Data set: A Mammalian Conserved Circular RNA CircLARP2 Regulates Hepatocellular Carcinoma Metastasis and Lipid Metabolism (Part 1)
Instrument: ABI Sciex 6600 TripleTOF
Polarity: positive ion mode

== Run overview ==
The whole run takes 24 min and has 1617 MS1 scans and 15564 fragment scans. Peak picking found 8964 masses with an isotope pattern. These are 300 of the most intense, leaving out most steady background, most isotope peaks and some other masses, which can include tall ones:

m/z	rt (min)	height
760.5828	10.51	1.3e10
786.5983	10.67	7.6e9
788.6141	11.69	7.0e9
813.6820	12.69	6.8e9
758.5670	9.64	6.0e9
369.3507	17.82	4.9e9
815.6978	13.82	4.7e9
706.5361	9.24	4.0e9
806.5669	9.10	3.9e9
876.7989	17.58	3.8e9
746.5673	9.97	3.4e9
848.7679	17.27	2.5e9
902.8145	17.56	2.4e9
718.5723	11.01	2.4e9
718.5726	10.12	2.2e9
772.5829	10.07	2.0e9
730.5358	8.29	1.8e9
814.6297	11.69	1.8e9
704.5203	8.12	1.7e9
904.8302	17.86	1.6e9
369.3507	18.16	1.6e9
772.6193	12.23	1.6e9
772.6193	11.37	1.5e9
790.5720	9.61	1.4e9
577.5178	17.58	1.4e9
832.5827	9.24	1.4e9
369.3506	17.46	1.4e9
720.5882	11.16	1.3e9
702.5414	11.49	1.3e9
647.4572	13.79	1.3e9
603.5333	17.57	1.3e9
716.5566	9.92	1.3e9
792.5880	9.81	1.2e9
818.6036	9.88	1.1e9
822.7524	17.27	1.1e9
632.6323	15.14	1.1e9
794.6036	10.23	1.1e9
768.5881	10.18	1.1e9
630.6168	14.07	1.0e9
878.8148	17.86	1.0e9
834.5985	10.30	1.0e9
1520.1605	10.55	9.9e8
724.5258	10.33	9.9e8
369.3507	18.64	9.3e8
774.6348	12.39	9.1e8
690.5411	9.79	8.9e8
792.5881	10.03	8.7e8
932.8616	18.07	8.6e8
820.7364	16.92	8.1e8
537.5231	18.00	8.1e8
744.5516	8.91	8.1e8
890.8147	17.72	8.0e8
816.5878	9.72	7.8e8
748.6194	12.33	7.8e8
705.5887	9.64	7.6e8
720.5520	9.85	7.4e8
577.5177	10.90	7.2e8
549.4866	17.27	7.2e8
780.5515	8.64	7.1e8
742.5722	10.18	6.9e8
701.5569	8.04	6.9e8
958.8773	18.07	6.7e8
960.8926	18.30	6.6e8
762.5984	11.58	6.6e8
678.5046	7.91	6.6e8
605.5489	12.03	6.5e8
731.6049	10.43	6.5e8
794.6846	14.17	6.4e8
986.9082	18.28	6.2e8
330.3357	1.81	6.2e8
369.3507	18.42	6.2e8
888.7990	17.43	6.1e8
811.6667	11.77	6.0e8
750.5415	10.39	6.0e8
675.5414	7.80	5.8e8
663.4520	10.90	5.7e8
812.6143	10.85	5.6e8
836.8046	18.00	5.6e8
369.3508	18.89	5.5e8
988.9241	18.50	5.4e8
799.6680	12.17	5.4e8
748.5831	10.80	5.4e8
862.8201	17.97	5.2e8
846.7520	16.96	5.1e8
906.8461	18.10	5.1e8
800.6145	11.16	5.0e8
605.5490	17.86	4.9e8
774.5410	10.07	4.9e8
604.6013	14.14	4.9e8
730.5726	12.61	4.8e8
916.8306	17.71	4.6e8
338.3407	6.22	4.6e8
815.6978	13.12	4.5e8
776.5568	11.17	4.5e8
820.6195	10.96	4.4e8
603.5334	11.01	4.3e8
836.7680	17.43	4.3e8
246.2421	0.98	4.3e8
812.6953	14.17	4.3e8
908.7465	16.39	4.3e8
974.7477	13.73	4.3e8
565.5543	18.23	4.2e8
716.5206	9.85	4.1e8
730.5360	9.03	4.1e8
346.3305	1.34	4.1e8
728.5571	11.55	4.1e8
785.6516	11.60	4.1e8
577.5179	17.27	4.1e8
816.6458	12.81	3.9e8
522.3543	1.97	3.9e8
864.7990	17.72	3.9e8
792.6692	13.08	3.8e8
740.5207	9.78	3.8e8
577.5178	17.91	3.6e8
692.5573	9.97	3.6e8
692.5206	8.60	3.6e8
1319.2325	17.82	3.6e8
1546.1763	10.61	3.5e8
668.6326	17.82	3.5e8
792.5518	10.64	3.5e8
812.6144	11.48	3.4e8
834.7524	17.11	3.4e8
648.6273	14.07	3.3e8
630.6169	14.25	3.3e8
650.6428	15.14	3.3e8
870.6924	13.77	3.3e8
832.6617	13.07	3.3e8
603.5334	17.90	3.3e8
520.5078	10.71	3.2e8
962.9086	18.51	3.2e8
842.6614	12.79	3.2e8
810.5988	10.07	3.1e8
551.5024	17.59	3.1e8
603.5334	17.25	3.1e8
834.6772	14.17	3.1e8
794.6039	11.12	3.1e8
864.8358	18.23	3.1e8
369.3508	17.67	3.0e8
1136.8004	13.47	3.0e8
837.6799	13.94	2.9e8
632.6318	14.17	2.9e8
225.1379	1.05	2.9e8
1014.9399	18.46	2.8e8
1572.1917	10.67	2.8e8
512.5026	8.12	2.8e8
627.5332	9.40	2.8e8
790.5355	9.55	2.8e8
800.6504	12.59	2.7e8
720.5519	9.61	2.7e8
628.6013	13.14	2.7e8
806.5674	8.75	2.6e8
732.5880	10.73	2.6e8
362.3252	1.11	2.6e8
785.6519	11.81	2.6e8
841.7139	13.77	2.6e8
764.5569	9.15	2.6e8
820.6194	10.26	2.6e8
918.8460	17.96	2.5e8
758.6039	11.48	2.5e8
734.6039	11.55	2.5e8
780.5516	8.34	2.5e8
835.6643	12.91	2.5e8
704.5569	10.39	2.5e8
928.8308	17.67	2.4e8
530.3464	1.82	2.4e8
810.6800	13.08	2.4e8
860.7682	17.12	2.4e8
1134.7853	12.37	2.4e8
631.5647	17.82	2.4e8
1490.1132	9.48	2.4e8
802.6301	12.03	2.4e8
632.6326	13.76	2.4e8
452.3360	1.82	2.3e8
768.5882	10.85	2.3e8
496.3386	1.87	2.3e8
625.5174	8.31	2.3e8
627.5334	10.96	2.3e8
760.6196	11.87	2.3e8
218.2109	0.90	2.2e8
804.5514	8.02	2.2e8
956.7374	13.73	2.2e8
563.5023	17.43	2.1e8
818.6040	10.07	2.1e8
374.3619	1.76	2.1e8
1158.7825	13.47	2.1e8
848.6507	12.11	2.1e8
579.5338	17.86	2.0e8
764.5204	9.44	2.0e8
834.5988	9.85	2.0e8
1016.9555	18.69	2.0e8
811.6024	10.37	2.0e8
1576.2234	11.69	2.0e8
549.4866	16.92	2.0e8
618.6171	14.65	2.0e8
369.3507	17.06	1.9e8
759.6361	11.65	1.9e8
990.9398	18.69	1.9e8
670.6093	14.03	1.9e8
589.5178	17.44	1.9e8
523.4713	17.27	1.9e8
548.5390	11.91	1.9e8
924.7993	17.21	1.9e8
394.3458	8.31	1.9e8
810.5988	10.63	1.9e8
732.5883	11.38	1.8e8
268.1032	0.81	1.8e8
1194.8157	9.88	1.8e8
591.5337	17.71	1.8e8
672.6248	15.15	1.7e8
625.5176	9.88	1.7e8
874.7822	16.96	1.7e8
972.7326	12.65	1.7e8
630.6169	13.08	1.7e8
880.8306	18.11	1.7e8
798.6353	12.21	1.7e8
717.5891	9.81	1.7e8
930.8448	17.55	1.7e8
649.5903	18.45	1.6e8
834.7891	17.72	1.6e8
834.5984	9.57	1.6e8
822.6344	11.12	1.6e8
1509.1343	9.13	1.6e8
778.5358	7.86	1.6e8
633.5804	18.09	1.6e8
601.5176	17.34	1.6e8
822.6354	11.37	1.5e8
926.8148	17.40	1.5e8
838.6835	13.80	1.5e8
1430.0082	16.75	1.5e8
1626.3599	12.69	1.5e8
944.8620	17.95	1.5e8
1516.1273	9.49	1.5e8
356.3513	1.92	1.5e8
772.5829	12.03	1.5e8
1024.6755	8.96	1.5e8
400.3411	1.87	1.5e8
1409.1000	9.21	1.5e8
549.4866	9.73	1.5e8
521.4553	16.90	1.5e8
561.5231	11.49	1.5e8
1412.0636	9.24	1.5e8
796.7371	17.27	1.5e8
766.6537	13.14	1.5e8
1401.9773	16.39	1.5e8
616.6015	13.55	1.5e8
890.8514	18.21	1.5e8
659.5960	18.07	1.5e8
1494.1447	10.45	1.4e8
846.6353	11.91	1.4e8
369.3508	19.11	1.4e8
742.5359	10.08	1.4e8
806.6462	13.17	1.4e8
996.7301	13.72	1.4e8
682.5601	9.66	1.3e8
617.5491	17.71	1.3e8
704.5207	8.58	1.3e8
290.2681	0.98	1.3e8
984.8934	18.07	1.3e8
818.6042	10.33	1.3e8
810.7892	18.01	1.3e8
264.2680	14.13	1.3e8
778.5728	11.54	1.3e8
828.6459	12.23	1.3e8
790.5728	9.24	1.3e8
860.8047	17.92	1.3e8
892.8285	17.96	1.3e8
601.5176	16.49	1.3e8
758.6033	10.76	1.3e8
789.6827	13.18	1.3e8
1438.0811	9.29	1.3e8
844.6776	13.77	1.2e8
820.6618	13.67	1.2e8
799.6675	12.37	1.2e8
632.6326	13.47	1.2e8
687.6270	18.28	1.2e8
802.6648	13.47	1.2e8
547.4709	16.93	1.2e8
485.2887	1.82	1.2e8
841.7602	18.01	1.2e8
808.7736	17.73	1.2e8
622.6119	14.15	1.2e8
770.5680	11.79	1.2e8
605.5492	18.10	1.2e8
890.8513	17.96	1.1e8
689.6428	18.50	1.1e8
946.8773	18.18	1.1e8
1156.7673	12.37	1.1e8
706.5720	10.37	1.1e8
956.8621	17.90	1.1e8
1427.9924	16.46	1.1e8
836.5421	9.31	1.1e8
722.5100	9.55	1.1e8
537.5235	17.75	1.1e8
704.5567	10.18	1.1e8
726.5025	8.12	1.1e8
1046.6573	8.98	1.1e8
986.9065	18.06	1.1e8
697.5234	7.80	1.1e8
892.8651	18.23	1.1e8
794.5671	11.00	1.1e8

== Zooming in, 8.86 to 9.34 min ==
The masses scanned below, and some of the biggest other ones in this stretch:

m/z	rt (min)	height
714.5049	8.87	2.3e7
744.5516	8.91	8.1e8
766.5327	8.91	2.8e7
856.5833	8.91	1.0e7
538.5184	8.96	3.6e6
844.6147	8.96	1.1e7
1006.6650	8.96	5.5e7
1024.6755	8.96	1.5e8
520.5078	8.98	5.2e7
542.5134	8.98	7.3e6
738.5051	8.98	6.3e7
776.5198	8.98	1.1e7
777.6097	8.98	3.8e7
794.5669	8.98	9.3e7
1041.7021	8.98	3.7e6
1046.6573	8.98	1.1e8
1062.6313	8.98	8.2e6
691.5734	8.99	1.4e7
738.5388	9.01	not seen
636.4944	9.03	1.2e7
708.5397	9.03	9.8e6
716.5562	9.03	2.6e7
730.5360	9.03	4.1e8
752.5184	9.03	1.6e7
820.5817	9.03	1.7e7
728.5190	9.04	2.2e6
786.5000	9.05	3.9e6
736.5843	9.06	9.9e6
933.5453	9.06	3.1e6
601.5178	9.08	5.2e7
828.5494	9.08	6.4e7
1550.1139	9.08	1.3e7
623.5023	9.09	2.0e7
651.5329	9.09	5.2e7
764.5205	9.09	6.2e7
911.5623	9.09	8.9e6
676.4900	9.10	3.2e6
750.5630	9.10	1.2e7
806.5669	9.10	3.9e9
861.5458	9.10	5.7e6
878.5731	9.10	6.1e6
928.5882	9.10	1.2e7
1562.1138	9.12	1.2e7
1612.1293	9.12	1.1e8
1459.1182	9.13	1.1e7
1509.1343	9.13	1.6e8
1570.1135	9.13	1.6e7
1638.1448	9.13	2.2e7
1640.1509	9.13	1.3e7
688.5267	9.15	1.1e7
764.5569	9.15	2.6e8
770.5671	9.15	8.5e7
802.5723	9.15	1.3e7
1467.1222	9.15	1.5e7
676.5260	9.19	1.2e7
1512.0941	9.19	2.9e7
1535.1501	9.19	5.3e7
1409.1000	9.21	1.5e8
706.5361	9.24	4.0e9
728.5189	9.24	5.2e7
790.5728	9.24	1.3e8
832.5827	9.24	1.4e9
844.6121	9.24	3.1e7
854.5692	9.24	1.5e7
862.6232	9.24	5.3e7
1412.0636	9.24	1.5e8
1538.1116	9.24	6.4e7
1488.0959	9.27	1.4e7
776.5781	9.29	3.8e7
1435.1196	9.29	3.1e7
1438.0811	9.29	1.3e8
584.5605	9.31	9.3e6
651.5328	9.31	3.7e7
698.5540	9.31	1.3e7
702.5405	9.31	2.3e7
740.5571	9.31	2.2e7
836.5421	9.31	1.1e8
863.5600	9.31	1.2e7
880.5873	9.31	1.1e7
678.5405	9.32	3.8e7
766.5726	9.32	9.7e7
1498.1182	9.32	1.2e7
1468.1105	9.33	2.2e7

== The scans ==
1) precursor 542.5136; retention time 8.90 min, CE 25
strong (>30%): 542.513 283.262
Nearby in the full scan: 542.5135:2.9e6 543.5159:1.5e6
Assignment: Tentatively FAHFA 33:0, CCCCCCCCCCCCCCC(=O)OC(CCCCCCCCC)CCCCCCCC(=O)O or a related isomer (C33H64O4, [M+NH4]+). Class: Fatty Acyls.
Peak assignments:
542.513: C33H68NO4+ (precursor)
283.262: C18H35O2+

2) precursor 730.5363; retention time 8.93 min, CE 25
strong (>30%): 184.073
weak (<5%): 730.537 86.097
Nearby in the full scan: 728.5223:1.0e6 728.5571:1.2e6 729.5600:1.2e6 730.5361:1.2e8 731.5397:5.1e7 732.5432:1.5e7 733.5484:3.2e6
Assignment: Ion C40H77NO8P+, likely [M+H]+ of C40H76NO8P; structure open. Class: Glycerophospholipids.
Peak assignments:
730.537: C40H77NO8P+ (precursor)
184.073: C5H15NO4P+

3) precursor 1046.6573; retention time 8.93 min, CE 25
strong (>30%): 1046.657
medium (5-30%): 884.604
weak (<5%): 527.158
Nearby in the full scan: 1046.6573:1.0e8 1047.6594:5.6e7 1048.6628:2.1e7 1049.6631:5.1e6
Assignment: Ion C52H97NNaO18+, likely [M+Na]+ of C52H97NO18; structure open.

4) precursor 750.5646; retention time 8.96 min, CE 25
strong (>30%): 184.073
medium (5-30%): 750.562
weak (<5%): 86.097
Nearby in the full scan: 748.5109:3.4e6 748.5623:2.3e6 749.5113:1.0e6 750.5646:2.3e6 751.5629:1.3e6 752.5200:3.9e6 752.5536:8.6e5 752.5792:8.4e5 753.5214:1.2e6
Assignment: Ion formula C40H81NO9P+; adduct and structure open. Class: Glycerophospholipids.
Peak assignments:
750.562: C40H81NO9P+ (precursor)
184.073: C5H15NO4P+

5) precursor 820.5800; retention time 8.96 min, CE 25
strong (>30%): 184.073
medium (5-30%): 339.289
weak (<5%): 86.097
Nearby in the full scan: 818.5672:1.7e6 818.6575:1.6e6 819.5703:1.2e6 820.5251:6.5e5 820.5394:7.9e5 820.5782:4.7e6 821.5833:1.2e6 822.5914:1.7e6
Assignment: Best ion formula, uncertain: C47H83NO8P+.
Peak assignments:
339.289: C21H39O3+
184.073: C5H15NO4P+
86.097: C5H12N+

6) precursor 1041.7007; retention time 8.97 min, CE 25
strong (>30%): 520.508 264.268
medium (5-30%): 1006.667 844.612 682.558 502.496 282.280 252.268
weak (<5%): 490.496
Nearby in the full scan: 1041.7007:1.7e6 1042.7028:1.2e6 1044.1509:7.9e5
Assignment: Appears at about the same time as scan 3, and the two masses fit one molecule, C52H97NO18, as [M+Na]+ there and [M+NH4]+ here. Tentatively iGb3Cer d18:1/16:0, CCCCCCCCCCCCCC=CC(O)C(COC1OC(CO)C(OC2OC(CO)C(O)C(OC3OC(CO)C(O)C(O)C3O)C2O)C(O)C1O)NC(=O)CCCCCCCCCCCCCCC or a related isomer (C52H97NO18, [M+NH4]+). Class: Sphingolipids.
Peak assignments:
1006.667: C52H96NO17+ (H2O + NH3 lost)
282.280: C18H36NO+
264.268: C18H34N+

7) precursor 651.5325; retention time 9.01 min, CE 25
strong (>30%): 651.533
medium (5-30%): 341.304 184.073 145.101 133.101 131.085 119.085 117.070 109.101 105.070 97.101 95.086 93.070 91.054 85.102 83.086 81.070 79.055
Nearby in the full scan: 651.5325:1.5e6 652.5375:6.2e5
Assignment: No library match. Candidate ion formulas, none certain: C43H71O4+ 0.81. Under C43H71O4+: peaks explained: 341.304 C21H41O3+, 145.101 C11H13+, 133.101 C10H13+, 131.085 C10H11+, 119.085 C9H11+, 117.070 C9H9+, 109.101 C8H13+, 105.070 C8H9+, 97.101 C7H13+, 95.086 C7H11+, 93.070 C7H9+, 91.054 C7H7+, 85.102 C6H13+, 83.086 C6H11+, 81.070 C6H9+, 79.055 C6H7+.

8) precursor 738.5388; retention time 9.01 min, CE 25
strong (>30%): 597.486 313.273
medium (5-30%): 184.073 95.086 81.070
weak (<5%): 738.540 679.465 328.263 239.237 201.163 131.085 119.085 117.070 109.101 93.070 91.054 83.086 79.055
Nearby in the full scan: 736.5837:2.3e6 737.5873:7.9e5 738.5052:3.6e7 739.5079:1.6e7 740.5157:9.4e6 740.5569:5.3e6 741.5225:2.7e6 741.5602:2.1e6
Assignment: Likely the lipid PC O-32:2 (C40H78NO7P, [M+Na]+). This ion alone may not settle the call.
Peak assignments:
738.540: C40H78NNaO7P+ (precursor)
239.237: C16H31O+
201.163: C15H21+
131.085: C10H11+
119.085: C9H11+
109.101: C8H13+
95.086: C7H11+
93.070: C7H9+
91.054: C7H7+
81.070: C6H9+

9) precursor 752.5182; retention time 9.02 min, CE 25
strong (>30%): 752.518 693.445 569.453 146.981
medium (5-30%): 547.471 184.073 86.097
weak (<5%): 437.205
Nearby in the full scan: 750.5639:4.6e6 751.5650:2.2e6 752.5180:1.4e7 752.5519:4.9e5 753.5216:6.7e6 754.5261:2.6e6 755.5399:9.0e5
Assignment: Comes out with scan 2, and the two masses fit one molecule, C40H76NO8P, as [M+H]+ there and [M+Na]+ here. That would make the ion C40H76NNaO8P+.

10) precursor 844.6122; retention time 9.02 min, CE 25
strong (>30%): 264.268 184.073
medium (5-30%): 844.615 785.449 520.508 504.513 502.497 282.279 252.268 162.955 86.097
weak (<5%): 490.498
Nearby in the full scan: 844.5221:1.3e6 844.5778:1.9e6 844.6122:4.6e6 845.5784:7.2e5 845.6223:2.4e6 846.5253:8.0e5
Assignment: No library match. Formula: undetermined. Precursor loses C12H20O10 to 520.508. Fragments with one fitting formula: 86.097 C5H12N+.

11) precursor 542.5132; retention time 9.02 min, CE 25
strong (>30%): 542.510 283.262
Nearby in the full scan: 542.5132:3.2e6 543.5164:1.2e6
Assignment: Best ion formula, uncertain: C33H68NO4+.

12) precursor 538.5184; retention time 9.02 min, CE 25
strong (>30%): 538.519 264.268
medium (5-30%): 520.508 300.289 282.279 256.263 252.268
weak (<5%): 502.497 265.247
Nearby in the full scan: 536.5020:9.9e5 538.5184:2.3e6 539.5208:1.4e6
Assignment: [M+H]+ of Cer 18:1;O2/16:0, C34H67NO3 (rule-based lipid annotation).
Peak assignments:
538.519: C34H68NO3+ (precursor)
282.279: C18H36NO+
264.268: C18H34N+
256.263: C16H34NO+
252.268: C17H34N+

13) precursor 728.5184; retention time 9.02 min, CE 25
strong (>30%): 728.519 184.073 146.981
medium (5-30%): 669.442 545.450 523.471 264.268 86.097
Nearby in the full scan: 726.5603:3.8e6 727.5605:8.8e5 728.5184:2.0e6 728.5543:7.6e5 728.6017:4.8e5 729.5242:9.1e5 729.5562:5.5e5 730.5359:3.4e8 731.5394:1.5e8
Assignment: Best ion formula, uncertain: C38H76NNaO8P+. Class: Glycerophospholipids.
Peak assignments:
728.519: C38H76NNaO8P+ (precursor)
264.268: C18H34N+
146.981: C2H5NaO4P+
86.097: C5H12N+

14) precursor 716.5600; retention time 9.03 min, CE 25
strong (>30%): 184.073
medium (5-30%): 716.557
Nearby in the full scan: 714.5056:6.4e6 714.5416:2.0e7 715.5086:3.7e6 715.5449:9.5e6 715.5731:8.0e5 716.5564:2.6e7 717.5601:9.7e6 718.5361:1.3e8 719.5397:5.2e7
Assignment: Level 3: PC O-32:2 | C40H78NO7P | [M+H]+.
Peak assignments:
716.557: C40H79NO7P+ (precursor)
184.073: C5H15NO4P+

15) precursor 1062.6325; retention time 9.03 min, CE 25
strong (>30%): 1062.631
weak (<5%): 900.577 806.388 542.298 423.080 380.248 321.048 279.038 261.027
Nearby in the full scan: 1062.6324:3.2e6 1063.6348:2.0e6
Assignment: Comes out with scan 6, and together they fit one molecule, C52H97NO18, as [M+NH4]+ there and [M+K]+ here. Going by this scan only: Tentatively CCCCCCCCCCCCCCCCCCCCCCCC=CC(O)C(COC1OC(CO)C(OC2OC(CO)C(OC3OC(CO)C(O)C(O)C3O)C(O)C2O)C(O)C1O)NC(=O)CCCCC or a related isomer (C52H97NO18, [M+K]+). Class: Sphingolipids. This ion alone may not settle the call.
Peak assignments:
1062.631: C52H97KNO18+ (precursor)
380.248: C24H37KO+•
321.048: C14H11NO8+•
279.038: C12H9NO7+•
261.027: C12H7NO6+•

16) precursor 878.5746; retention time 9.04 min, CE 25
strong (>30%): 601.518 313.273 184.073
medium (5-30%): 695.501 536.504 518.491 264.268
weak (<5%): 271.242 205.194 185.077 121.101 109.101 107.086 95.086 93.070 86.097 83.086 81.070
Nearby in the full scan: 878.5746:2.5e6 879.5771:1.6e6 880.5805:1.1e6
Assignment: Lipid: PI 36:3 (C45H81O13P, [M+NH4]+).
Peak assignments:
695.501: C40H72O7P+ (C5H13NO6 lost)
601.518: C39H69O4+
536.504: C34H66NO3+
271.242: C20H31+
264.268: C18H34N+
109.101: C8H13+
95.086: C7H11+
93.070: C7H9+
81.070: C6H9+

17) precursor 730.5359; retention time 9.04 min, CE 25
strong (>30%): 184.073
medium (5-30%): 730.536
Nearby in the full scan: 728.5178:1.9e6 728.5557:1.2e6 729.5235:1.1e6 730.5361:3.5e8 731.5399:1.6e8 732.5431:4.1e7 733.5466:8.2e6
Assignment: Ion formula C40H77NO8P+; adduct and structure open. Class: Glycerophospholipids.
Peak assignments:
730.536: C40H77NO8P+ (precursor)
184.073: C5H15NO4P+

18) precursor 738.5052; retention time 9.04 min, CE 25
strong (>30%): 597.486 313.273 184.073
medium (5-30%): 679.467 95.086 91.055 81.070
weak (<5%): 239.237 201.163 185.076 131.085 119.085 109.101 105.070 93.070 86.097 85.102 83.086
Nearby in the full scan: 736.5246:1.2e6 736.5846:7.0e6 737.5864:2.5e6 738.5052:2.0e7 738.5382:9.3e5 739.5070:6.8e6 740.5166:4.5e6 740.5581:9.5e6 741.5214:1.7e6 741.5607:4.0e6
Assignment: Ion formula C41H73NO8P+; adduct and structure open.

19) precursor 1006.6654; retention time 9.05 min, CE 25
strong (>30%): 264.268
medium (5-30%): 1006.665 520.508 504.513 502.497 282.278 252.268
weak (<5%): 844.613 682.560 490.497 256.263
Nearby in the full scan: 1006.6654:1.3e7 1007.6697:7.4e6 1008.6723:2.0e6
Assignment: Appears at about the same time as scan 6, and together they fit one molecule, C52H97NO18, as [M+NH4]+ there and [M+H-H2O]+ here. The ion is then C52H96NO17+.
Ranked candidates for C52H97NO18 [M+H-H2O]+:
CCCCCCCCCCCCCC=CC(O)C(COC1OC(CO)C(OC2OC(CO)C(OC3OC(CO)C(O)C(O)C3O)C(O)C2O)C(O)C1O)NC(=O)CCCCCCCCCCCCCCC, p=0.24
iGb3Cer d18:1/16:0, CCCCCCCCCCCCCC=CC(O)C(COC1OC(CO)C(OC2OC(CO)C(O)C(OC3OC(CO)C(O)C(O)C3O)C2O)C(O)C1O)NC(=O)CCCCCCCCCCCCCCC, p=0.06
CCCCCCCCCCCCCC=CC(O)C(COC1OC(COC2OC(COC3OC(CO)C(O)C(O)C3O)C(O)C(O)C2O)C(O)C(O)C1O)NC(=O)CCCCCCCCCCCCCCC, p=0.04
something else, p=0.66
Peak assignments:
1006.665: C52H96NO17+ (precursor)
504.513: C34H66NO+
502.497: C34H64NO+
282.278: C18H36NO+
264.268: C18H34N+
252.268: C17H34N+

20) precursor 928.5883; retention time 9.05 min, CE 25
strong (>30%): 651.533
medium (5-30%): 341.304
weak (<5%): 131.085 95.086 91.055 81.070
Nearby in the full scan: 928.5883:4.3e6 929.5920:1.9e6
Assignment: Level 3: PI 40:6 | C49H83O13P | [M+NH4]+.
Peak assignments:
651.533: C36H76O7P+
95.086: C7H11+

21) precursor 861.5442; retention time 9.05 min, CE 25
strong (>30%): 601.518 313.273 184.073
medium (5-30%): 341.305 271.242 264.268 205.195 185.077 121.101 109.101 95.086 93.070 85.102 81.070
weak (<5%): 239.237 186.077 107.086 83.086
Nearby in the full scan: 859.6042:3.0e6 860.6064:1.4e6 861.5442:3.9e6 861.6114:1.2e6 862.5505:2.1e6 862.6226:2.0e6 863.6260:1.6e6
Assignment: Elutes with scan 16, and together they fit one molecule, C45H81O13P, as [M+NH4]+ there and [M+H]+ here. From this scan alone: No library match. Formula: undetermined. Fragments with one fitting formula: 121.101 C9H13+, 109.101 C8H13+, 95.086 C7H11+, 93.070 C7H9+, 85.102 C6H13+, 81.070 C6H9+.

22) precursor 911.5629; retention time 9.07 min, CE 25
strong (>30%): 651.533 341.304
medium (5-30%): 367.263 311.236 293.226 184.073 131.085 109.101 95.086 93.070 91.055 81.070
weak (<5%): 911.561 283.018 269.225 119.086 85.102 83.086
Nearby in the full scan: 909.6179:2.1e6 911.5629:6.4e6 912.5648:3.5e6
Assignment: Comes out with scan 20, and together they fit one molecule, C49H83O13P, as [M+NH4]+ there and [M+H]+ here. Likely the lipid PI 40:6 (C49H83O13P, [M+H]+).
Peak assignments:
911.561: C49H84O13P+ (precursor)
651.533: C36H76O7P+
367.263: C25H35O2+
341.304: C21H41O3+
311.236: C22H31O+
131.085: C10H11+
119.086: C9H11+
109.101: C8H13+
95.086: C7H11+
93.070: C7H9+
91.055: C7H7+
85.102: C6H13+
83.086: C6H11+
81.070: C6H9+

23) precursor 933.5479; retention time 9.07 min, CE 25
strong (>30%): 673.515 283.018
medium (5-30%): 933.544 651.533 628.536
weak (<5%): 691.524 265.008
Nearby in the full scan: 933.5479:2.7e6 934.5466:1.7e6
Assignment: [M+Na]+ of PI 40:6, C49H83O13P.
Peak assignments:
933.544: C49H83NaO13P+ (precursor)
283.018: C6H13NaO9P+

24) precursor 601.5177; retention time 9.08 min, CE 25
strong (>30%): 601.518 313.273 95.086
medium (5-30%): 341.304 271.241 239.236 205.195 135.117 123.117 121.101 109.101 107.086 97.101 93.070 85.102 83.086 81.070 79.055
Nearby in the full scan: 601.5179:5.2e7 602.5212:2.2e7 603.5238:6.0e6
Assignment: Ion formula C39H69O4+; adduct and structure open.
Peak assignments:
601.518: C39H69O4+ (precursor)
341.304: C21H41O3+
313.273: C19H37O3+
271.241: C20H31+
239.236: C16H31O+
205.195: C15H25+
135.117: C10H15+
123.117: C9H15+
121.101: C9H13+
109.101: C8H13+
107.086: C8H11+
97.101: C7H13+
95.086: C7H11+
93.070: C7H9+
85.102: C6H13+
83.086: C6H11+
81.070: C6H9+
79.055: C6H7+

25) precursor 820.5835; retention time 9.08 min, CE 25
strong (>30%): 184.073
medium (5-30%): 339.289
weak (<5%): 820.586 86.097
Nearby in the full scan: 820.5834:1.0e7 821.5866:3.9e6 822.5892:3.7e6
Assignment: Best ion formula, uncertain: C47H83NO8P+.
Peak assignments:
820.586: C47H83NO8P+ (precursor)
339.289: C21H39O3+
184.073: C5H15NO4P+
86.097: C5H12N+

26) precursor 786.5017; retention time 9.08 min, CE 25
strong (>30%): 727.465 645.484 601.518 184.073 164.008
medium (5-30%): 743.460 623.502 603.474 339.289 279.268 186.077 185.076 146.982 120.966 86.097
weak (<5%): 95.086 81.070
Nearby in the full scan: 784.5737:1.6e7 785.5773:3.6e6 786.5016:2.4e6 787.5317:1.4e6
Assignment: Ion formula C43H74NNaO8P+; adduct and structure open. Class: Glycerophospholipids. This ion alone may not settle the call.
Peak assignments:
339.289: C21H39O3+
279.268: C19H35O+
164.008: C2H8NNaO4P+
146.982: C2H5NaO4P+
95.086: C7H11+
86.097: C5H12N+

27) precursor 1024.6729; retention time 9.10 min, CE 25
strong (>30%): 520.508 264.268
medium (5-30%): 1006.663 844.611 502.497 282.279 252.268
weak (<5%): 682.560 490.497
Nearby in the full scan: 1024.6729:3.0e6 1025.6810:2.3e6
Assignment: Elutes with scan 6, and the two masses fit one molecule, C52H97NO18, as [M+NH4]+ there and [M+H]+ here. That would make the ion C52H98NO18+.
Ranked candidates for C52H97NO18 [M+H]+:
CCCCCCCCCCCCCC=CC(O)C(COC1OC(CO)C(OC2OC(CO)C(OC3OC(CO)C(O)C(O)C3O)C(O)C2O)C(O)C1O)NC(=O)CCCCCCCCCCCCCCC, p=0.29
iGb3Cer d18:1/16:0, CCCCCCCCCCCCCC=CC(O)C(COC1OC(CO)C(OC2OC(CO)C(O)C(OC3OC(CO)C(O)C(O)C3O)C2O)C(O)C1O)NC(=O)CCCCCCCCCCCCCCC, p=0.09
CCCCCCCCCCCCCC=CC(O)C(COC1OC(COC2OC(COC3OC(CO)C(O)C(O)C3O)C(O)C(O)C2O)C(O)C(O)C1O)NC(=O)CCCCCCCCCCCCCCC, p=0.05
something else, p=0.57
Peak assignments:
502.497: C34H64NO+
282.279: C18H36NO+
264.268: C18H34N+
252.268: C17H34N+

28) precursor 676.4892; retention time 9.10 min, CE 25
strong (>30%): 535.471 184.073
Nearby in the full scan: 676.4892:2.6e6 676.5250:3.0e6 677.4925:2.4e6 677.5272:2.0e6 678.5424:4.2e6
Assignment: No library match. Formula: undetermined. Precursor loses C2H8NO4P to 535.471. The spectrum may be mixed.

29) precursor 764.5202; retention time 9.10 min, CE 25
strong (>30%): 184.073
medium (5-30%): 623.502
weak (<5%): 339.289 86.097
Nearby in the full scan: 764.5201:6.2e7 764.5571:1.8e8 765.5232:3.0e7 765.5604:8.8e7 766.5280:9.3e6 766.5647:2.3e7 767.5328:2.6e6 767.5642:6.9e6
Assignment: Ion formula C43H75NO8P+; adduct and structure open. Class: Glycerophospholipids.
Peak assignments:
184.073: C5H15NO4P+

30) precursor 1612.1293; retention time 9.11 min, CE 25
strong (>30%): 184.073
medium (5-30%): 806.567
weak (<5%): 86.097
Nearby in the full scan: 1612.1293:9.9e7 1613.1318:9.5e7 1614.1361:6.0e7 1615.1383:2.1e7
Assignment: Tentatively the lipid PC 38:6 (C46H80NO8P, [2M+H]+). This ion alone may not settle the call.
Peak assignments:
184.073: C5H15NO4P+
86.097: C5H12N+

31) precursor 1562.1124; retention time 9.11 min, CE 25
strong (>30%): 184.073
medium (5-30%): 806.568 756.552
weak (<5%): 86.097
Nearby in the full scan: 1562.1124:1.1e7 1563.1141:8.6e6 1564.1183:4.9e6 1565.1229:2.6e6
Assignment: Best ion formula, uncertain: C86H160N2NaO16P2+.

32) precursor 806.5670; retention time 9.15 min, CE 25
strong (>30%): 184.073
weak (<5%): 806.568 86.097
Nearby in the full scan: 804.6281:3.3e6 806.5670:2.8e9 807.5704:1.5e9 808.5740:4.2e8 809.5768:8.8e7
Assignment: Comes out with scan 30, and the two masses fit one molecule, C46H80NO8P, as [2M+H]+ there and [M+H]+ here. [M+H]+ of PC 38:6, C46H80NO8P.
Peak assignments:
806.568: C46H81NO8P+ (precursor)
184.073: C5H15NO4P+

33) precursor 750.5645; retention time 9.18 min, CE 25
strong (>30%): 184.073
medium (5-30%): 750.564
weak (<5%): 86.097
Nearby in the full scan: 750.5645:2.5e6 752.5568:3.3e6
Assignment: Ion formula C40H81NO9P+; adduct and structure open. Class: Glycerophospholipids.
Peak assignments:
750.564: C40H81NO9P+ (precursor)
184.073: C5H15NO4P+

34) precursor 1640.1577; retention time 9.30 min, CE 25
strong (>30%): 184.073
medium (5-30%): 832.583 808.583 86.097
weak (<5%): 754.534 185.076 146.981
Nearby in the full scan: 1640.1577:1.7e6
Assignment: Best ion formula, uncertain: C94H165N2O16P2+.
Peak assignments:
184.073: C5H15NO4P+
86.097: C5H12N+

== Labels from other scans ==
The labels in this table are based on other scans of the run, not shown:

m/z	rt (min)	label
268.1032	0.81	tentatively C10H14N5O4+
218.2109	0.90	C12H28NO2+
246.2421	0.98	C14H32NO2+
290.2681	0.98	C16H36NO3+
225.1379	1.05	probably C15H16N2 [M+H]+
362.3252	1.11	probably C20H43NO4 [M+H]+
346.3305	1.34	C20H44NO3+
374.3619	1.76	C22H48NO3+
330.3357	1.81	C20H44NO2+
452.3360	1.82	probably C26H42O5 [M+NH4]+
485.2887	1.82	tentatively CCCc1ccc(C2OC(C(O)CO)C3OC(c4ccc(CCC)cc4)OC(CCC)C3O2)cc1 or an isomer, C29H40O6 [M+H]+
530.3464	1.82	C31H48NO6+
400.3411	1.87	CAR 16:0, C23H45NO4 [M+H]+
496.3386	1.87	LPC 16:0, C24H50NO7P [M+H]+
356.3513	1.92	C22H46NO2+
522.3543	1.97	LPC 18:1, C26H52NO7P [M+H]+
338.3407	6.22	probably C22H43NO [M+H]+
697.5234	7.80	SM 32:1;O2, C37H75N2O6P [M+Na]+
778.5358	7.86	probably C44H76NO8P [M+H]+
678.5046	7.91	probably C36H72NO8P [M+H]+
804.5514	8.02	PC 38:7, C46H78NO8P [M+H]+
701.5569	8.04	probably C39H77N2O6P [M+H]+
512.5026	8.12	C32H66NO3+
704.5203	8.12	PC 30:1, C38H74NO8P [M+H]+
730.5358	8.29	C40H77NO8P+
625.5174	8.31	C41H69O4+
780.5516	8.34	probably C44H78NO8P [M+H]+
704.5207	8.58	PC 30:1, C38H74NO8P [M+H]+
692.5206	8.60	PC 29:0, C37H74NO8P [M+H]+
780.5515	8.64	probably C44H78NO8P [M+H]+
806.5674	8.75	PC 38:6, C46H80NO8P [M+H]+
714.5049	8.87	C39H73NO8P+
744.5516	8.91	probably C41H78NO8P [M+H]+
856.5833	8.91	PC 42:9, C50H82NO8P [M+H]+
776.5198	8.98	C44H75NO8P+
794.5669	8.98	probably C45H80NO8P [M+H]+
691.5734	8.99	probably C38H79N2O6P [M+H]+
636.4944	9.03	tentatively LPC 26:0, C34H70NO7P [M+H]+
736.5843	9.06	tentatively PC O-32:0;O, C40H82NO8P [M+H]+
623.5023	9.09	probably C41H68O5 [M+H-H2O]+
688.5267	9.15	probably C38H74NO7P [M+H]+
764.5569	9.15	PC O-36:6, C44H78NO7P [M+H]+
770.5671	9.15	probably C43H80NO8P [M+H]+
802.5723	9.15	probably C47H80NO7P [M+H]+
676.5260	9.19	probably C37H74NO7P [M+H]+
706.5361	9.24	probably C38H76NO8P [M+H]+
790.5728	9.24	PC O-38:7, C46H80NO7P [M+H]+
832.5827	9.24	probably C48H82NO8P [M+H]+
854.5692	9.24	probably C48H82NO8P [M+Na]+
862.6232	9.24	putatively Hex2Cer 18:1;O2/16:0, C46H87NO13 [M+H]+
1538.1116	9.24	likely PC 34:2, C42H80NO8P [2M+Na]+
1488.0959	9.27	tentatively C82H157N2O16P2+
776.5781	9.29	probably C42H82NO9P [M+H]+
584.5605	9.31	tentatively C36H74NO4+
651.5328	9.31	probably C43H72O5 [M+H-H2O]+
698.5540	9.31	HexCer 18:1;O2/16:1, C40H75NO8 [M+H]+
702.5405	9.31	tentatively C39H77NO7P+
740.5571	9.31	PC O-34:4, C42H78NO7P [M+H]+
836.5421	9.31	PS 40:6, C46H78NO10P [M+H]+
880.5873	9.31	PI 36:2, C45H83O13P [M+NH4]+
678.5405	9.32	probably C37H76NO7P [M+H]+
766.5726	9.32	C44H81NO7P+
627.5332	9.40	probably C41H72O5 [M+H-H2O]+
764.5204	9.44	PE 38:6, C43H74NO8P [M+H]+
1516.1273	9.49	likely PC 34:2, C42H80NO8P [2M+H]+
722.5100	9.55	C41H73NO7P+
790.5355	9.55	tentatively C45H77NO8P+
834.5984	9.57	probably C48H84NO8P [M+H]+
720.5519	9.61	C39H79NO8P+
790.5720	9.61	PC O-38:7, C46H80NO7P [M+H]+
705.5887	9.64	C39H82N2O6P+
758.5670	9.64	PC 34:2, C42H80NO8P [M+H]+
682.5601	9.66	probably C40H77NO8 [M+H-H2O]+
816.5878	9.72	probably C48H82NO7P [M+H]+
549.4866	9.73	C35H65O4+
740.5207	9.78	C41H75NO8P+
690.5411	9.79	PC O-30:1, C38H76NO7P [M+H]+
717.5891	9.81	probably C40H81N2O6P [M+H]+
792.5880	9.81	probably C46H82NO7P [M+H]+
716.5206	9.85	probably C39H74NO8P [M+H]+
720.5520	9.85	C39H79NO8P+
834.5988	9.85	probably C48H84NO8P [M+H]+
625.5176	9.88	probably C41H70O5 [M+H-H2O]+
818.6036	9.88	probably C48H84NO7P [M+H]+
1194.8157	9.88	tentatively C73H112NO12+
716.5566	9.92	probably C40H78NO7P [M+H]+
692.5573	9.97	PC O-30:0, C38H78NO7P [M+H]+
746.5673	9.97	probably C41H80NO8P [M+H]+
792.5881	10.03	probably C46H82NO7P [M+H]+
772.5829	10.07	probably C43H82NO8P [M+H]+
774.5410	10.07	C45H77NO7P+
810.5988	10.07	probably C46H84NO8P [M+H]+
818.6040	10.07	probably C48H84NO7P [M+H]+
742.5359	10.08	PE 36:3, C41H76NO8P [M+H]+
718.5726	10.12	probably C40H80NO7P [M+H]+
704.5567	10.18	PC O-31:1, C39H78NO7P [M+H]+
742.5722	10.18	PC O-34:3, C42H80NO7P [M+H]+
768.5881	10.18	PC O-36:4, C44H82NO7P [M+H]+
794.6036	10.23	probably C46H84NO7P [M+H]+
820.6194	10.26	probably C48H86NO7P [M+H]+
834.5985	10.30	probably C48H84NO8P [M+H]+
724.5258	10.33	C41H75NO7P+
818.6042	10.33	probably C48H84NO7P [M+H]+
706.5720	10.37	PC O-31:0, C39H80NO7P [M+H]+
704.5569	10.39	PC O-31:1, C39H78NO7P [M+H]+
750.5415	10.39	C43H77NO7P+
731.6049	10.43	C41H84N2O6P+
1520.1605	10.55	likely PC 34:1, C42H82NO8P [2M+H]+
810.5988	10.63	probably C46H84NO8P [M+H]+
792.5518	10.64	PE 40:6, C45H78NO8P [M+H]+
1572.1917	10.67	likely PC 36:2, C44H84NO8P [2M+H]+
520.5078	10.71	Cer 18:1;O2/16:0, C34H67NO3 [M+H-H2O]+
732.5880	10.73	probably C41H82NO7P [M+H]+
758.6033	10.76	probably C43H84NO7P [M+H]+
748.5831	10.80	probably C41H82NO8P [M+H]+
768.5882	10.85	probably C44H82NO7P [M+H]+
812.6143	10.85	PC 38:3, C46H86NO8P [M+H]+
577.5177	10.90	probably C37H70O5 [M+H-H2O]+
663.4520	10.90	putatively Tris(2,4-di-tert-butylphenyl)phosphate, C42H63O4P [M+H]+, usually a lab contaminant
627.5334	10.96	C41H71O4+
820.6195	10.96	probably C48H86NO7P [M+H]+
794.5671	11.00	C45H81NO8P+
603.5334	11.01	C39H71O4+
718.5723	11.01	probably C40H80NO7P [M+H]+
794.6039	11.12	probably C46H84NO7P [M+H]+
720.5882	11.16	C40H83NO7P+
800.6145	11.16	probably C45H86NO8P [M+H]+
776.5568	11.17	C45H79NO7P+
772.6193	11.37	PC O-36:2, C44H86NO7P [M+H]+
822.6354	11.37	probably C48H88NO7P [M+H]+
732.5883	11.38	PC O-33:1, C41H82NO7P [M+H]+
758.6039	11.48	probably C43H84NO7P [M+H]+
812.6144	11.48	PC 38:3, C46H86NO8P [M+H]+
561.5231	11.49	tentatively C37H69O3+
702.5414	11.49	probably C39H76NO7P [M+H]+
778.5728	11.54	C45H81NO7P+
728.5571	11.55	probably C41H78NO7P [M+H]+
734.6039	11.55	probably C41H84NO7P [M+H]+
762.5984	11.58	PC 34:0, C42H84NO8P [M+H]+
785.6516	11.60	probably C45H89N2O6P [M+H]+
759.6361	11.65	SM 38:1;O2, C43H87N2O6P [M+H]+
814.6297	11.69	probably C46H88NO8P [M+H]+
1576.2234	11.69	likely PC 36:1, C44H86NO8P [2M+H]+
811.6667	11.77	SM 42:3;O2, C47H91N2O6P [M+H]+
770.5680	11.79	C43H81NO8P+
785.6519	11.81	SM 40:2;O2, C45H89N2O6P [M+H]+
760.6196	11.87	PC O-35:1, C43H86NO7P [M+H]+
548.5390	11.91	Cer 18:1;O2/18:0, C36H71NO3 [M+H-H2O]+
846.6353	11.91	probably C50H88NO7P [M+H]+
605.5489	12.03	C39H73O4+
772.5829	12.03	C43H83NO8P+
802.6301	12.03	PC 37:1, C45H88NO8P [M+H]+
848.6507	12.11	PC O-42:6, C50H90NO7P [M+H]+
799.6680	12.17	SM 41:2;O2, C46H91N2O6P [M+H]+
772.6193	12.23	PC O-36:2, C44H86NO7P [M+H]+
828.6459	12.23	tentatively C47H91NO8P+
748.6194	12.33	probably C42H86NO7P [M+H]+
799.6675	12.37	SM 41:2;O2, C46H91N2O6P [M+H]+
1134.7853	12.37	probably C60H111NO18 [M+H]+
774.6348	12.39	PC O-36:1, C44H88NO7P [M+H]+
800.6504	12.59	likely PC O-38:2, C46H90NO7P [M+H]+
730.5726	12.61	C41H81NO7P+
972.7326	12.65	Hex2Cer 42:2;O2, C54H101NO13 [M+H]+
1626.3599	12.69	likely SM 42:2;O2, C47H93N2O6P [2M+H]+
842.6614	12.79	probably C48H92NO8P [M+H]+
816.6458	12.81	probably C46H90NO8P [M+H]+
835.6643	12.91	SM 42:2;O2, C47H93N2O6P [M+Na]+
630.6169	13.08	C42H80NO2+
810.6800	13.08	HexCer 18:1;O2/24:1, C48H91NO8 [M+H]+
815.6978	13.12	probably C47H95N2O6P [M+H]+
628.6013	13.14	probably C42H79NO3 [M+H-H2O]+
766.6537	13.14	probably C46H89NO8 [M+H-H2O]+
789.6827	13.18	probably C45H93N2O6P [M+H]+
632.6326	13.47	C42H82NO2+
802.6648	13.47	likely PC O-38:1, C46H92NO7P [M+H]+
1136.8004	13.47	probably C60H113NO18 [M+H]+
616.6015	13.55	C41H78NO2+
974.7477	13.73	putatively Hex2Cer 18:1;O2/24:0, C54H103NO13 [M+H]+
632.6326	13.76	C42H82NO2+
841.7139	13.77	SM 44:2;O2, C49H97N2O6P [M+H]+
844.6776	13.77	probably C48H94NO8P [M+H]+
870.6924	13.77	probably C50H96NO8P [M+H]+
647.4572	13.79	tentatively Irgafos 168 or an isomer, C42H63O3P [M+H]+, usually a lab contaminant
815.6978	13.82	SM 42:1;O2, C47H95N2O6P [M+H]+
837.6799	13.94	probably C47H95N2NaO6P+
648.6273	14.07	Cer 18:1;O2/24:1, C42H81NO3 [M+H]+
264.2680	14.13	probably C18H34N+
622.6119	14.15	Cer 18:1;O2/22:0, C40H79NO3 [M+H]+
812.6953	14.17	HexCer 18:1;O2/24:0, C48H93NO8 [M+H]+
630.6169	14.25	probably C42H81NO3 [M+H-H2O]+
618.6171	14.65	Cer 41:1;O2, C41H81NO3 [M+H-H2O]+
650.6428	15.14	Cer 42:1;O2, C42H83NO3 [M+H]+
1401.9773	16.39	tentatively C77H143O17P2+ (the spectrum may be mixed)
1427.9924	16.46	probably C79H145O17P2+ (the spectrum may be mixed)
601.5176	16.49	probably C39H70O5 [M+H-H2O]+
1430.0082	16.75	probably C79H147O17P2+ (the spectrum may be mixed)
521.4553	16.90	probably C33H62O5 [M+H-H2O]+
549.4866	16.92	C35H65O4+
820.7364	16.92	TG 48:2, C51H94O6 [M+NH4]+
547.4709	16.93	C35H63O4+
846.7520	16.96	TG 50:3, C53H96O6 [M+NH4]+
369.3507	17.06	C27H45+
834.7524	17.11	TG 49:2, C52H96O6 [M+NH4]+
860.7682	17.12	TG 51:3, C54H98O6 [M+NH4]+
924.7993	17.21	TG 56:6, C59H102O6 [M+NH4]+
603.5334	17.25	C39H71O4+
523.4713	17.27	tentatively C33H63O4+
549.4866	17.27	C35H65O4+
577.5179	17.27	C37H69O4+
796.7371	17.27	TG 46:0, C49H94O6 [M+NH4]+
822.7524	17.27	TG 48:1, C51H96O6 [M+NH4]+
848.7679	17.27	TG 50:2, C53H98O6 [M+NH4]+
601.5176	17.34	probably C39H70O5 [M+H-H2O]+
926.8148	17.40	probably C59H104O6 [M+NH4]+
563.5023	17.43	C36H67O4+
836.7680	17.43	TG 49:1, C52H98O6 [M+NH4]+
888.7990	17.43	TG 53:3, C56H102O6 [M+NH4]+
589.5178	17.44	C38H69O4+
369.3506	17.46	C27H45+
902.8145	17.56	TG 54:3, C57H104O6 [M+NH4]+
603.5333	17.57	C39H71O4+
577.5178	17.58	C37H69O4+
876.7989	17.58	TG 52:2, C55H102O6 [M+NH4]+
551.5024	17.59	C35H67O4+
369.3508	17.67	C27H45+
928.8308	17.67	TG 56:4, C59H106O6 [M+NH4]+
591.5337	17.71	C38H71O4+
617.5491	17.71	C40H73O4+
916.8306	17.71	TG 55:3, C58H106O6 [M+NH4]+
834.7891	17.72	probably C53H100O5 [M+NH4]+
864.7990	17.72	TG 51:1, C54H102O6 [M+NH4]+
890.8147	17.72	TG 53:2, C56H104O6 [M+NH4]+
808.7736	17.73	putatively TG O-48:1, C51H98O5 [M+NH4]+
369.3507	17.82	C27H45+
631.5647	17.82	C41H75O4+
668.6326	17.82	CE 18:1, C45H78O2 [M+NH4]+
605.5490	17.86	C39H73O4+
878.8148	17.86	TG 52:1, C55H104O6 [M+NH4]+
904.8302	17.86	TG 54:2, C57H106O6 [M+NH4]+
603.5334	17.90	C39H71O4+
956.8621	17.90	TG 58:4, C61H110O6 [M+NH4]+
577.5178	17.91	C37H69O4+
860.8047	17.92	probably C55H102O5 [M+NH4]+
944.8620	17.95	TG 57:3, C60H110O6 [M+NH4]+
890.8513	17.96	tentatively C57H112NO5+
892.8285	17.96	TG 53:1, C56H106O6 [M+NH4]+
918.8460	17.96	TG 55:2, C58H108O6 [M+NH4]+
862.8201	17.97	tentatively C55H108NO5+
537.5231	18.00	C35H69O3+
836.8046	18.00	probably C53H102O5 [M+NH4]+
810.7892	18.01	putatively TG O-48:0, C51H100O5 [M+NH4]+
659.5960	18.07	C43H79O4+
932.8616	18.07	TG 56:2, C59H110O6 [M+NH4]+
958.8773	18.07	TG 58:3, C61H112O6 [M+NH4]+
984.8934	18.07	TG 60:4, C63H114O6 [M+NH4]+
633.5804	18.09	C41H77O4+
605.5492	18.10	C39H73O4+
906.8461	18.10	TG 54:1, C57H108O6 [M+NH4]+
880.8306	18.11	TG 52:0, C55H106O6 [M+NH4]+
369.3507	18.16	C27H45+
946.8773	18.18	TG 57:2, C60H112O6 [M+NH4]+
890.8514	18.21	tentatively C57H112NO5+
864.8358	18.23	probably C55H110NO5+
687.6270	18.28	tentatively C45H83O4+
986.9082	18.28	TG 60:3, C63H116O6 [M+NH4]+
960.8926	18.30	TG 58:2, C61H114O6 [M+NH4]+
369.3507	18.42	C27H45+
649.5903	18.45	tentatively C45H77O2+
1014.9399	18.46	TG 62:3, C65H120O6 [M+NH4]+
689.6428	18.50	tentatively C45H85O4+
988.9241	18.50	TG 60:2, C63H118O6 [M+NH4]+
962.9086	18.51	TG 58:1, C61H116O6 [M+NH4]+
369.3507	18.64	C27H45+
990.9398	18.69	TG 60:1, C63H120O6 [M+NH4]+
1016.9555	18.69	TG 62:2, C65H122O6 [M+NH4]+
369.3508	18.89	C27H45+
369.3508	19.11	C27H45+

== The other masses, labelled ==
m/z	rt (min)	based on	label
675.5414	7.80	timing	probably [M+H]+ of the molecule that gives 697.5234 (SM 32:1;O2)
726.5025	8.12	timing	probably [M+Na]+ of the molecule that gives 704.5203 (PC 30:1)
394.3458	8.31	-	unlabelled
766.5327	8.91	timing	probably [M+Na]+ of the molecule that gives 744.5516 (C41H78NO8P)
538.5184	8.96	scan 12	Cer 18:1;O2/16:0, C34H67NO3 [M+H]+
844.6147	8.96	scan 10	unlabelled
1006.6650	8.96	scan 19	probably C52H97NO18 [M+H-H2O]+
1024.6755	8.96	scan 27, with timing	probably [M+H]+ of the molecule that gives 1062.6313 (C52H97NO18)
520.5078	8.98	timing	probably [M+H-H2O]+ of the molecule that gives 538.5184 (Cer 18:1;O2/16:0)
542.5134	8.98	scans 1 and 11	tentatively FAHFA 33:0 or an isomer, C33H64O4 [M+NH4]+
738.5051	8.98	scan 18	probably C41H73NO8P+
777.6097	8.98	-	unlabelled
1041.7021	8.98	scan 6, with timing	probably [M+NH4]+ of the molecule that gives 1062.6313 (C52H97NO18)
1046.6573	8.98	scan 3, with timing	probably [M+Na]+ of the molecule that gives 1062.6313 (C52H97NO18)
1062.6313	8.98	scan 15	tentatively CCCCCCCCCCCCCCCCCCCCCCCC=CC(O)C(COC1OC(CO)C(OC2OC(CO)C(OC3OC(CO)C(O)C(O)C3O)C(O)C2O)C(O)C1O)NC(=O)CCCCC or an isomer, C52H97NO18 [M+K]+
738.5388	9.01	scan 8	likely PC O-32:2, C40H78NO7P [M+Na]+ (not in the survey scan, so doubtful)
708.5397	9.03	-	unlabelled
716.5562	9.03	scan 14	PC O-32:2, C40H78NO7P [M+H]+
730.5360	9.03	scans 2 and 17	probably C40H76NO8P [M+H]+
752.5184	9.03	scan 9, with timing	probably [M+Na]+ of the molecule that gives 730.5360 (C40H76NO8P)
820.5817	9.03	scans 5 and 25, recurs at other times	tentatively C47H83NO8P+ (perhaps background, or a peak's tail)
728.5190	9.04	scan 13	tentatively C38H76NNaO8P+
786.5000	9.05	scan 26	probably C43H74NNaO8P+
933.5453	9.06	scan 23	PI 40:6, C49H83O13P [M+Na]+
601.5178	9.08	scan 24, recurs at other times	C39H69O4+ (perhaps background, or a peak's tail)
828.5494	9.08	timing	probably [M+Na]+ of the molecule that gives 806.5669 (PC 38:6)
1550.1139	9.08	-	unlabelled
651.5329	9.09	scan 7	unlabelled
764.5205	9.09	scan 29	C43H75NO8P+
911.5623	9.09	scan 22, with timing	probably [M+H]+ of the molecule that gives 928.5882 (PI 40:6)
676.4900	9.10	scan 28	unlabelled
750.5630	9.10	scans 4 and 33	C40H81NO9P+
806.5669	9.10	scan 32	PC 38:6, C46H80NO8P [M+H]+
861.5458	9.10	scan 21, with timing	probably [M+H]+ of the molecule that gives 878.5731 (PI 36:3)
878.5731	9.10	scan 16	PI 36:3, C45H81O13P [M+NH4]+
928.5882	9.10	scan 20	PI 40:6, C49H83O13P [M+NH4]+
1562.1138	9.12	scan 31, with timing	probably [2M+Na]+ of the molecule that gives 770.5671 (C43H80NO8P)
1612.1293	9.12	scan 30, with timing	probably [2M+H]+ of the molecule that gives 806.5669 (PC 38:6)
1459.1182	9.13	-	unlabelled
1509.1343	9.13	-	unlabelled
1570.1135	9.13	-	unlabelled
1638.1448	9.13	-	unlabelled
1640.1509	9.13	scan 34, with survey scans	probably an isotope peak of 1638.1448, and not the ion that its scan alone suggests
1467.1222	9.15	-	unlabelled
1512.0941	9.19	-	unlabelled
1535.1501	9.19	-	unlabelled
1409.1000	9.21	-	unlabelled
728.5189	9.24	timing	probably [M+Na]+ of the molecule that gives 706.5361 (C38H76NO8P)
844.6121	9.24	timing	probably [M+H-H2O]+ of the molecule that gives 862.6232 (putatively Hex2Cer 18:1;O2/16:0)
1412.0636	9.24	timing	probably [2M+H]+ of the molecule that gives 706.5361 (C38H76NO8P)
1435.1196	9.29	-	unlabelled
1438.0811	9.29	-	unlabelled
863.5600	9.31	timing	probably [M+H]+ of the molecule that gives 880.5873 (PI 36:2)
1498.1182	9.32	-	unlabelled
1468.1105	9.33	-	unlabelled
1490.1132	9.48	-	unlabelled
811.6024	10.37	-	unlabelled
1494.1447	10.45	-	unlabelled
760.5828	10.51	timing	probably [M+H]+ of the molecule that gives 1520.1605 (likely PC 34:1)
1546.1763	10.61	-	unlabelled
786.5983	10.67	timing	probably [M+H]+ of the molecule that gives 1572.1917 (likely PC 36:2)
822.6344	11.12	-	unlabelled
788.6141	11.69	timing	probably [M+H]+ of the molecule that gives 1576.2234 (likely PC 36:1)
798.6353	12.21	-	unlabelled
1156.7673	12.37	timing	probably [M+Na]+ of the molecule that gives 1134.7853 (C60H111NO18)
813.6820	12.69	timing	probably [M+H]+ of the molecule that gives 1626.3599 (likely SM 42:2;O2)
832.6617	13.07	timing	probably [M+Na]+ of the molecule that gives 810.6800 (HexCer 18:1;O2/24:1)
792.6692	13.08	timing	probably [M+H-H2O]+ of the molecule that gives 810.6800 (HexCer 18:1;O2/24:1)
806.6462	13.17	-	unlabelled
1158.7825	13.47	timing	probably [M+Na]+ of the molecule that gives 1136.8004 (C60H113NO18)
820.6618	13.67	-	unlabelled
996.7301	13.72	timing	probably [M+Na]+ of the molecule that gives 974.7477 (putatively Hex2Cer 18:1;O2/24:0)
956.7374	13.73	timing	probably [M+H-H2O]+ of the molecule that gives 974.7477 (putatively Hex2Cer 18:1;O2/24:0)
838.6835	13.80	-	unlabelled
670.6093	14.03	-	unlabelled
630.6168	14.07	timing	probably [M+H-H2O]+ of the molecule that gives 648.6273 (Cer 18:1;O2/24:1)
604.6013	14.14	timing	probably [M+H-H2O]+ of the molecule that gives 622.6119 (Cer 18:1;O2/22:0)
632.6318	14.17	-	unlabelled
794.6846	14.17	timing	probably [M+H-H2O]+ of the molecule that gives 812.6953 (HexCer 18:1;O2/24:0)
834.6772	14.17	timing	probably [M+Na]+ of the molecule that gives 812.6953 (HexCer 18:1;O2/24:0)
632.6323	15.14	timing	probably [M+H-H2O]+ of the molecule that gives 650.6428 (Cer 42:1;O2)
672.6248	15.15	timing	probably [M+Na]+ of the molecule that gives 650.6428 (Cer 42:1;O2)
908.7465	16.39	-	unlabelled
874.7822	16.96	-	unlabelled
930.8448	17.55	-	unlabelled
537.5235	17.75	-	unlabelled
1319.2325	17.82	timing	probably [2M+NH4]+ of the molecule that gives 668.6326 (CE 18:1)
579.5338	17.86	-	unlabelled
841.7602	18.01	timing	probably [M+Na]+ of the molecule that gives 836.8046 (C53H102O5)
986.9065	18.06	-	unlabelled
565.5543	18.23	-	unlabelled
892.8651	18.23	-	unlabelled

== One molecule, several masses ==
- At 7.80 min, 2 masses probably come from one molecule, SM 32:1;O2 (C37H75N2O6P): 697.5234 [M+Na]+ and 675.5414 [M+H]+.
- At 8.12 min, 2 masses probably come from one molecule, PC 30:1 (C38H74NO8P): 704.5203 [M+H]+ and 726.5025 [M+Na]+.
- At 8.91 min, 2 masses probably come from one molecule, C41H78NO8P: 744.5516 [M+H]+ and 766.5327 [M+Na]+.
- At 8.96 min, 2 masses probably come from one molecule, Cer 18:1;O2/16:0 (C34H67NO3): 538.5184 [M+H]+ and 520.5078 [M+H-H2O]+.
- At 8.98 min, 4 masses probably come from one molecule, tentatively CCCCCCCCCCCCCCCCCCCCCCCC=CC(O)C(COC1OC(CO)C(OC2OC(CO)C(OC3OC(CO)C(O)C(O)C3O)C(O)C2O)C(O)C1O)NC(=O)CCCCC or an isomer (C52H97NO18): 1062.6313 [M+K]+, 1024.6755 [M+H]+, 1046.6573 [M+Na]+ and 1041.7021 [M+NH4]+.
- At 9.03 min, 2 masses probably come from one molecule, C40H76NO8P: 730.5360 [M+H]+ and 752.5184 [M+Na]+.
- At 9.10 min, 3 masses probably come from one molecule, PC 38:6 (C46H80NO8P): 806.5669 [M+H]+, 828.5494 [M+Na]+ and 1612.1293 [2M+H]+.
- At 9.10 min, 2 masses probably come from one molecule, PI 40:6 (C49H83O13P): 928.5882 [M+NH4]+ and 911.5623 [M+H]+.
- At 9.10 min, 2 masses probably come from one molecule, PI 36:3 (C45H81O13P): 878.5731 [M+NH4]+ and 861.5458 [M+H]+.
- At 9.15 min, 2 masses probably come from one molecule, C43H80NO8P: 770.5671 [M+H]+ and 1562.1138 [2M+Na]+.
- At 9.24 min, 2 masses probably come from one molecule, putatively Hex2Cer 18:1;O2/16:0 (C46H87NO13): 862.6232 [M+H]+ and 844.6121 [M+H-H2O]+.
- At 9.24 min, 3 masses probably come from one molecule, C38H76NO8P: 706.5361 [M+H]+, 728.5189 [M+Na]+ and 1412.0636 [2M+H]+.
- At 9.31 min, 2 masses probably come from one molecule, PI 36:2 (C45H83O13P): 880.5873 [M+NH4]+ and 863.5600 [M+H]+.
- At 10.55 min, 2 masses probably come from one molecule, likely PC 34:1 (C42H82NO8P): 1520.1605 [2M+H]+ and 760.5828 [M+H]+.
- At 10.67 min, 2 masses probably come from one molecule, likely PC 36:2 (C44H84NO8P): 1572.1917 [2M+H]+ and 786.5983 [M+H]+.
- At 11.69 min, 2 masses probably come from one molecule, likely PC 36:1 (C44H86NO8P): 1576.2234 [2M+H]+ and 788.6141 [M+H]+.
- At 12.37 min, 2 masses probably come from one molecule, C60H111NO18: 1134.7853 [M+H]+ and 1156.7673 [M+Na]+.
- At 12.69 min, 2 masses probably come from one molecule, likely SM 42:2;O2 (C47H93N2O6P): 1626.3599 [2M+H]+ and 813.6820 [M+H]+.
- At 13.08 min, 3 masses probably come from one molecule, HexCer 18:1;O2/24:1 (C48H91NO8): 810.6800 [M+H]+, 832.6617 [M+Na]+ and 792.6692 [M+H-H2O]+.
- At 13.47 min, 2 masses probably come from one molecule, C60H113NO18: 1136.8004 [M+H]+ and 1158.7825 [M+Na]+.
- At 13.73 min, 3 masses probably come from one molecule, putatively Hex2Cer 18:1;O2/24:0 (C54H103NO13): 974.7477 [M+H]+, 996.7301 [M+Na]+ and 956.7374 [M+H-H2O]+.
- At 14.07 min, 2 masses probably come from one molecule, Cer 18:1;O2/24:1 (C42H81NO3): 648.6273 [M+H]+ and 630.6168 [M+H-H2O]+.
- At 14.15 min, 2 masses probably come from one molecule, Cer 18:1;O2/22:0 (C40H79NO3): 622.6119 [M+H]+ and 604.6013 [M+H-H2O]+.
- At 14.17 min, 3 masses probably come from one molecule, HexCer 18:1;O2/24:0 (C48H93NO8): 812.6953 [M+H]+, 834.6772 [M+Na]+ and 794.6846 [M+H-H2O]+.
- At 15.14 min, 3 masses probably come from one molecule, Cer 42:1;O2 (C42H83NO3): 650.6428 [M+H]+, 672.6248 [M+Na]+ and 632.6323 [M+H-H2O]+.
- At 17.82 min, 2 masses probably come from one molecule, CE 18:1 (C45H78O2): 668.6326 [M+NH4]+ and 1319.2325 [2M+NH4]+.
- At 18.00 min, 2 masses probably come from one molecule, C53H102O5: 836.8046 [M+NH4]+ and 841.7602 [M+Na]+.